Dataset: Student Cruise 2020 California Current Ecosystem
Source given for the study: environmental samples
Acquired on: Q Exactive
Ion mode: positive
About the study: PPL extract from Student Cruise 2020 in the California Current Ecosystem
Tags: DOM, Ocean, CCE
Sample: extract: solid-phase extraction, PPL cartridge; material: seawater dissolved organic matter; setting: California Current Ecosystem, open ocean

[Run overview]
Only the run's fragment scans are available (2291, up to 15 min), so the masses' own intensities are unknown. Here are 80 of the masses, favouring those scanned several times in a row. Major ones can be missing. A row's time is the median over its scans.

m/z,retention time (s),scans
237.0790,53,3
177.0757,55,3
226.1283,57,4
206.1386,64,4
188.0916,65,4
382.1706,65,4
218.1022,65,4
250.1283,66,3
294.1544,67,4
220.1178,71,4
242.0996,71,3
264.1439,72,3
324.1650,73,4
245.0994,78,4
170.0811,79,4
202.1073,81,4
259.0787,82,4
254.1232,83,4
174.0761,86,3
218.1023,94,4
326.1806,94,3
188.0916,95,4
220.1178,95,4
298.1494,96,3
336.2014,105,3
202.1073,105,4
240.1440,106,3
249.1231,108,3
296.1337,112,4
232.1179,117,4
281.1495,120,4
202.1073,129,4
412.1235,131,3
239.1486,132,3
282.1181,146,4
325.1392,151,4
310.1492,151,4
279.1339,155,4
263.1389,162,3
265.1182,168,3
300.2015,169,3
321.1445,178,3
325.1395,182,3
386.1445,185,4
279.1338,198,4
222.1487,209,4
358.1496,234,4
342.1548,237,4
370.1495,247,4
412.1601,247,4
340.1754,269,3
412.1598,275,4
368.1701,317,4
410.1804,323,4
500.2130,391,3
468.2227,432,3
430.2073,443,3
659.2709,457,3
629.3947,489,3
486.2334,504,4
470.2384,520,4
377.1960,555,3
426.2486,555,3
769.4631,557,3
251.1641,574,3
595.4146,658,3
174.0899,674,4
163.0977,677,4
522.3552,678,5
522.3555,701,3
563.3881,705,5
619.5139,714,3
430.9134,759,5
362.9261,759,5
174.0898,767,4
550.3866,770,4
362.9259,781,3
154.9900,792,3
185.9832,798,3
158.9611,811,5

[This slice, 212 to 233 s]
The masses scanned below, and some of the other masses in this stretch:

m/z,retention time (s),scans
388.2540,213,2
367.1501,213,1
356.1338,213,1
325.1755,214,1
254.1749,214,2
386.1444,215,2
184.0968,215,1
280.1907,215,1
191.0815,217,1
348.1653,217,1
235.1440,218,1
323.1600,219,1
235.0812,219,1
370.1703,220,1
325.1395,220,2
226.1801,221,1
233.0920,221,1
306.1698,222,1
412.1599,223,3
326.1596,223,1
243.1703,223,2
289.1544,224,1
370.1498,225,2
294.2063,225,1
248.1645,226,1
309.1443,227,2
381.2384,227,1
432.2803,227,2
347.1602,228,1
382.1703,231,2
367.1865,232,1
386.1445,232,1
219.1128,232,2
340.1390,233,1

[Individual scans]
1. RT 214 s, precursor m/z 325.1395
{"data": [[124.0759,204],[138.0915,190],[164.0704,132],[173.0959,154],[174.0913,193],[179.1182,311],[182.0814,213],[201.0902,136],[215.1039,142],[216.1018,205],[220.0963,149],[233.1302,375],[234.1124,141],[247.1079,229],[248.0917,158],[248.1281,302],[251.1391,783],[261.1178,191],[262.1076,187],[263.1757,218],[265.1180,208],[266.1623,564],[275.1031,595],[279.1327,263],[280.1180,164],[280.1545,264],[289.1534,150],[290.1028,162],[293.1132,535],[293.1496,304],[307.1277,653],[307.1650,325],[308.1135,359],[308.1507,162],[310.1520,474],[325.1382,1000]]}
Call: Ion formula probably C15H21N2O6+.
Assigned peaks:
325.1382 precursor
308.1135 C15H18NO6+ (NH3 lost)
293.1132 C14H17N2O5+ (CH4O lost)
290.1028 C15H16NO5+ (H2O + NH3 lost)
280.1180 C14H18NO5+ (CH3NO lost)
275.1031 C14H15N2O4+
265.1180 C13H17N2O4+ (C2H4O2 lost)
262.1076 C14H16NO4+ (CH5NO2 lost)
251.1391 C13H19N2O3+ (C2H2O3 lost)
248.1281 C14H18NO3+ (CH3NO3 lost)
248.0917 C13H14NO4+ (C2H7NO2 lost)
247.1079 C13H15N2O3+ (C2H6O3 lost)
234.1124 C13H16NO3+ (C2H5NO3 lost)
216.1018 C13H14NO2+
215.1039 C9H15N2O4+
182.0814 C9H12NO3+
179.1182 C10H15N2O+
174.0913 C11H12NO+
173.0959 C12H13O+
164.0704 C9H10NO2+
138.0915 C8H12NO+
124.0759 C7H10NO+

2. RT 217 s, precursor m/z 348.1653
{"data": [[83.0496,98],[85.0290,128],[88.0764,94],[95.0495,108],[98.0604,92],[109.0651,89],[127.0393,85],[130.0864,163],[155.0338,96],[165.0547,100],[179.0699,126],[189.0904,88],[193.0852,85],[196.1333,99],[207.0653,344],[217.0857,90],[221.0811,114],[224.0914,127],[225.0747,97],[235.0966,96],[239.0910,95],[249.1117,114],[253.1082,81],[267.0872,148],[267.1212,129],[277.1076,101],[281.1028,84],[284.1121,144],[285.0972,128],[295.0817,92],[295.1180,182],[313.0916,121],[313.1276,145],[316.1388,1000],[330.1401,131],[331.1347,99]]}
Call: Ion formula probably C15H26NO8+.

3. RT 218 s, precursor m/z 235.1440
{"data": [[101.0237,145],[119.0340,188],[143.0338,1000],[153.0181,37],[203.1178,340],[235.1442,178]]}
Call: Ion formula probably C13H19N2O2+. Much of the strong signal is not assigned to this ion.

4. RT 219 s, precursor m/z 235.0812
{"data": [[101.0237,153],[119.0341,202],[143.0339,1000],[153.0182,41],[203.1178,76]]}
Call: C9H15O7+; most likely C9H14O7 as [M+H]+. No structure assigned.
Assigned peaks:
153.0182 C7H5O4+
143.0339 C6H7O4+ (C3H8O3 lost)
119.0341 C4H7O4+
101.0237 C4H5O3+

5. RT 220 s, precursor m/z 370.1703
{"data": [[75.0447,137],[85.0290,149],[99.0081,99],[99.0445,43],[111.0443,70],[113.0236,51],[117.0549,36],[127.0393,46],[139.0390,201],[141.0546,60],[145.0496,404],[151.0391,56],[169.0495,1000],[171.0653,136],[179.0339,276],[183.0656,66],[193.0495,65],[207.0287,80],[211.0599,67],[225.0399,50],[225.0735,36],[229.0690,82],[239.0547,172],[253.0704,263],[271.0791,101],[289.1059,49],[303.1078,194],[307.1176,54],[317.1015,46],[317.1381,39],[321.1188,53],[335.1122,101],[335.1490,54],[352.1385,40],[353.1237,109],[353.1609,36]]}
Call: C14H28NO10+; most likely C14H24O10 as [M+NH4]+. No structure assigned.
Assigned peaks:
321.1188 C13H21O9+
303.1078 C13H19O8+
239.0547 C11H11O6+
193.0495 C10H9O4+
183.0656 C9H11O4+
179.0339 C9H7O4+
171.0653 C8H11O4+
169.0495 C8H9O4+
151.0391 C8H7O3+
145.0496 C6H9O4+
141.0546 C7H9O3+
139.0390 C7H7O3+
127.0393 C6H7O3+
113.0236 C5H5O3+
111.0443 C6H7O2+
99.0445 C5H7O2+
99.0081 C4H3O3+
85.0290 C4H5O2+
75.0447 C3H7O2+

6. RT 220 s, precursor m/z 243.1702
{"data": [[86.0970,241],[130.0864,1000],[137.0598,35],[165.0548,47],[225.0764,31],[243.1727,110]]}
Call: C12H23N2O3+; most likely C12H22N2O3 as [M+H]+. No structure assigned. Likely class: Carboxylic acids and derivatives.
Assigned peaks:
243.1727 precursor
130.0864 C6H12NO2+
86.0970 C5H12N+

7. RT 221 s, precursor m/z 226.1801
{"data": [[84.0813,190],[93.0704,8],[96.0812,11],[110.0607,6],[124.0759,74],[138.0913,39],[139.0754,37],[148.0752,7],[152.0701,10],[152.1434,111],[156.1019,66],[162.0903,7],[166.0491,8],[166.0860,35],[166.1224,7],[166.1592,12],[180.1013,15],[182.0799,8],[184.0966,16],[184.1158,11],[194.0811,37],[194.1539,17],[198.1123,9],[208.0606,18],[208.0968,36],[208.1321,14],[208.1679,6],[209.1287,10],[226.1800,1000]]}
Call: C13H24NO2+; most likely C13H23NO2 as [M+H]+. No structure assigned.
Assigned peaks:
226.1800 precursor
194.1539 C12H20NO+ (CH4O lost)
166.1592 C11H20N+ (C2H4O2 lost)
156.1019 C8H14NO2+ (C5H10 lost)
152.1434 C10H18N+ (C3H6O2 lost)
139.0754 C8H11O2+ (C5H13N lost)
138.0913 C8H12NO+ (C5H12O lost)
124.0759 C7H10NO+
96.0812 C6H10N+
93.0704 C7H9+
84.0813 C5H10N+

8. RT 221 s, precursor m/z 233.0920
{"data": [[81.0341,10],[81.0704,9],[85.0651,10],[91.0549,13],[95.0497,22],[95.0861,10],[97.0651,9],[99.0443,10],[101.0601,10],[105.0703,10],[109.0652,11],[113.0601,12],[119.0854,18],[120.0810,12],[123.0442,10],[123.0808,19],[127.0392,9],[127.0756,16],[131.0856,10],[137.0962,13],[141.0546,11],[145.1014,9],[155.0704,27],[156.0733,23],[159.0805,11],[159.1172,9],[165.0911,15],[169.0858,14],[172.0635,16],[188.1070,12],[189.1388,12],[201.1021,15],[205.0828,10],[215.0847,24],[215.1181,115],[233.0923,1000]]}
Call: Ion formula probably C12H13N2O3+. The call may need more than this one scan.

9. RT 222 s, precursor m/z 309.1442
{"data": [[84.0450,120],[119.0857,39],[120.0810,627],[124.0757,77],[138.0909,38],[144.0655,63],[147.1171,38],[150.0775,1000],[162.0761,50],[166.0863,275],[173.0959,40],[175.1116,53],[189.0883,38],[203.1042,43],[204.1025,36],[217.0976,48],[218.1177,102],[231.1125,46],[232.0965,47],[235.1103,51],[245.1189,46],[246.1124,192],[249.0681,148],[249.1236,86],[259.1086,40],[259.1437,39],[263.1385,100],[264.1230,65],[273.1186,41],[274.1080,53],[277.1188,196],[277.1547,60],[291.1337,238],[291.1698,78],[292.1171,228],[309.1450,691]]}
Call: C15H21N2O5+; most likely C15H20N2O5 as [M+H]+. No structure assigned.

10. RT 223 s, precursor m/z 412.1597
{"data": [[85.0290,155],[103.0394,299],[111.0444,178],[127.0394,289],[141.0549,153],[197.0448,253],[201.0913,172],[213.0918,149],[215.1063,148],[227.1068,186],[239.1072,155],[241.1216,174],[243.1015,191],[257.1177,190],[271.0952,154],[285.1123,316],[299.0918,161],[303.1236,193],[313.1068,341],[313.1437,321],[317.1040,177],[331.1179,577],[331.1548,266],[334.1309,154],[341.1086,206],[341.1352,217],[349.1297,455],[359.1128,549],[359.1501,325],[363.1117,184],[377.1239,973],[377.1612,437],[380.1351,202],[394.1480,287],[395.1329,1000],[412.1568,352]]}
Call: The ion is C19H26NO9+.
Assigned peaks:
412.1568 precursor
380.1351 C18H22NO8+ (CH4O lost)
377.1239 C19H21O8+ (H2O + NH3 lost)
359.1128 C19H19O7+ (2 H2O + NH3 lost)
349.1297 C18H21O7+ (CH5NO2 lost)
331.1179 C18H19O6+
303.1236 C17H19O5+
299.0918 C17H15O5+
285.1123 C17H17O4+
257.1177 C16H17O3+
243.1015 C15H15O3+
239.1072 C16H15O2+
227.1068 C15H15O2+
215.1063 C14H15O2+
213.0918 C14H13O2+
201.0913 C13H13O2+
197.0448 C9H9O5+
141.0549 C7H9O3+
127.0394 C6H7O3+
111.0444 C6H7O2+
103.0394 C4H7O3+
85.0290 C4H5O2+

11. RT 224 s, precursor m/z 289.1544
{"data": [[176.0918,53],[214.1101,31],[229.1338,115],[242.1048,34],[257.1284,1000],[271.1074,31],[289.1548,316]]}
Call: Tentatively COC(=O)c1ccc(C)cc1C1=NC(C)(C(C)C)C(=O)N1 (C16H20N2O3, [M+H]+).
Candidates for C16H20N2O3 [M+H]+, with the chance of each:
COC(=O)c1ccc(C)cc1C1=NC(C)(C(C)C)C(=O)N1 0.62
Imazamethabenz methyl (meta), COC(=O)c1cc(C)ccc1C1=NC(C)(C(C)C)C(=O)N1 0.16
Rollipyrrole, C=CC1=C(C)C(=O)NC1(C=C1NC(=O)C(CC)=C1C)OC 0.06
CCC1=C(C)C(=O)NC1=Cc1[nH]c(C)c(C(=O)OC)c1C 0.04
other 0.12
Assigned peaks:
289.1548 precursor
257.1284 C15H17N2O2+ (CH4O lost)
229.1338 C14H17N2O+ (C2H4O2 lost)

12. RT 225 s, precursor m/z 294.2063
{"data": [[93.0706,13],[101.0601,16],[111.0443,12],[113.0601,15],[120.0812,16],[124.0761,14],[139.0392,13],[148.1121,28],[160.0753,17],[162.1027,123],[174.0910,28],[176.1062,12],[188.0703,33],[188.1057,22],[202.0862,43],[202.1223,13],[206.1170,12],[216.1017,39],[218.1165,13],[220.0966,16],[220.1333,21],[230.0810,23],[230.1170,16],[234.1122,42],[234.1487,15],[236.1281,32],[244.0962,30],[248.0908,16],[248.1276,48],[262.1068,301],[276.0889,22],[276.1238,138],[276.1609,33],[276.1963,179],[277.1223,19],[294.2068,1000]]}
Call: Ion formula probably C17H28NO3+.

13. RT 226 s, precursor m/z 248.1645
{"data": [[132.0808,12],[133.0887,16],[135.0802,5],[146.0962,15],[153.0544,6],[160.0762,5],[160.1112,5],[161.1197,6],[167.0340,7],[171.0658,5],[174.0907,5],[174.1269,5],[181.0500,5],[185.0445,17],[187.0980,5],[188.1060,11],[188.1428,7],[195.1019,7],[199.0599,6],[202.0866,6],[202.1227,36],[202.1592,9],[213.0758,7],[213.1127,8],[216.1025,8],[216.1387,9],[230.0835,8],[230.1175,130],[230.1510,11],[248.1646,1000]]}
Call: The ion is C15H22NO2+.

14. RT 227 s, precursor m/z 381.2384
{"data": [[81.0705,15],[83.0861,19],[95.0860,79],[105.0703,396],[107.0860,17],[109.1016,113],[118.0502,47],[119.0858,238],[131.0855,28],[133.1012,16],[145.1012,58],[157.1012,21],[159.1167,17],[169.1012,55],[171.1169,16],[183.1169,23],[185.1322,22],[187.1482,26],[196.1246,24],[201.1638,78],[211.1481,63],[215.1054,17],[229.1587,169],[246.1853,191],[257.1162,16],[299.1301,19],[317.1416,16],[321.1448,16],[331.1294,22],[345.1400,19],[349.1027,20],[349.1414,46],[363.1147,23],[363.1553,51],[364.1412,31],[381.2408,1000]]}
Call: Candidate ion formulas, none certain: C20H33N2O5+, score 0.59. The first would be C20H32N2O5 as [M+H]+. If C20H33N2O5+: peaks explained: 246.1853 C16H24NO+, 229.1587 C16H21O+, 201.1638 C15H21+, 187.1482 C14H19+, 185.1322 C14H17+, 183.1169 C14H15+, 169.1012 C13H13+, 159.1167 C12H15+, 157.1012 C12H13+, 145.1012 C11H13+, 133.1012 C10H13+, 131.0855 C10H11+, 119.0858 C9H11+, 118.0502 C4H8NO3+, 109.1016 C8H13+, 107.0860 C8H11+, 105.0703 C8H9+, 95.0860 C7H11+, 83.0861 C6H11+.

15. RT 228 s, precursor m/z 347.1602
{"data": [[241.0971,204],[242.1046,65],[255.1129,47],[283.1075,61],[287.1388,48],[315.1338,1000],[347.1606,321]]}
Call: The ion is C18H23N2O5+.

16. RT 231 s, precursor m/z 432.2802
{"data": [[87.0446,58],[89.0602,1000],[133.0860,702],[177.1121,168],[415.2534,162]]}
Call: Likely Nonaethylene glycol, OCCOCCOCCOCCOCCOCCOCCOCCOCCO (C18H38O10, [M+NH4]+). Likely class: Organooxygen compounds.
Candidates for C18H38O10 [M+NH4]+, with the chance of each:
Nonaethylene glycol, OCCOCCOCCOCCOCCOCCOCCOCCOCCO 0.88
other 0.12
Assigned peaks:
177.1121 C8H17O4+ from *CCOCCOCCOCCO
133.0860 C6H13O3+ from *CCOCCOCCO
89.0602 C4H9O2+ from *CCOCCO
87.0446 C4H7O2+

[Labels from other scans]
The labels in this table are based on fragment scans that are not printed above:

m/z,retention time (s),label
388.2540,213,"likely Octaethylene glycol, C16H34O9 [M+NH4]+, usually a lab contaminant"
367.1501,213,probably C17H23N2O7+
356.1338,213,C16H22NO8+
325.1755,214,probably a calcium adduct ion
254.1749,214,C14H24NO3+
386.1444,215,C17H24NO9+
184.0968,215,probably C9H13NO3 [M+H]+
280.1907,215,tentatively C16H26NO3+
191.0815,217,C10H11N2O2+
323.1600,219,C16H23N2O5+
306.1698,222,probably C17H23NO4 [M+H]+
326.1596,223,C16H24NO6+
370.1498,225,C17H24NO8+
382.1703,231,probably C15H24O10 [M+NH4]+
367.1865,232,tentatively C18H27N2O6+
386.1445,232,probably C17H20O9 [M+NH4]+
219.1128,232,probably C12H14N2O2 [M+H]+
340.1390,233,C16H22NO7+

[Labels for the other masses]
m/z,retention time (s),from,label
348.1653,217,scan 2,tentatively C15H26NO8+
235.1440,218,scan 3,tentatively C13H19N2O2+ (the spectrum may be mixed)
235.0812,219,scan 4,probably C9H14O7 [M+H]+
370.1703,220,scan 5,probably C14H24O10 [M+NH4]+
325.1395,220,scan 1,tentatively C15H21N2O6+
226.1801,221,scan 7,probably C13H23NO2 [M+H]+
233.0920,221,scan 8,tentatively C12H13N2O3+
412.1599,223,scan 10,C19H26NO9+
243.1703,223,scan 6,probably C12H22N2O3 [M+H]+
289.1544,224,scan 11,"tentatively COC(=O)c1ccc(C)cc1C1=NC(C)(C(C)C)C(=O)N1, C16H20N2O3 [M+H]+"
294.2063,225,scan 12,tentatively C17H28NO3+
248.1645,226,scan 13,probably C15H22NO2+
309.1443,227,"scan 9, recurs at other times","probably C15H20N2O5 [M+H]+ (perhaps background, or a peak's tail)"
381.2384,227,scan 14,unlabelled
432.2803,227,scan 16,"likely Nonaethylene glycol, C18H38O10 [M+NH4]+, usually a lab contaminant"
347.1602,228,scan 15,probably C18H23N2O5+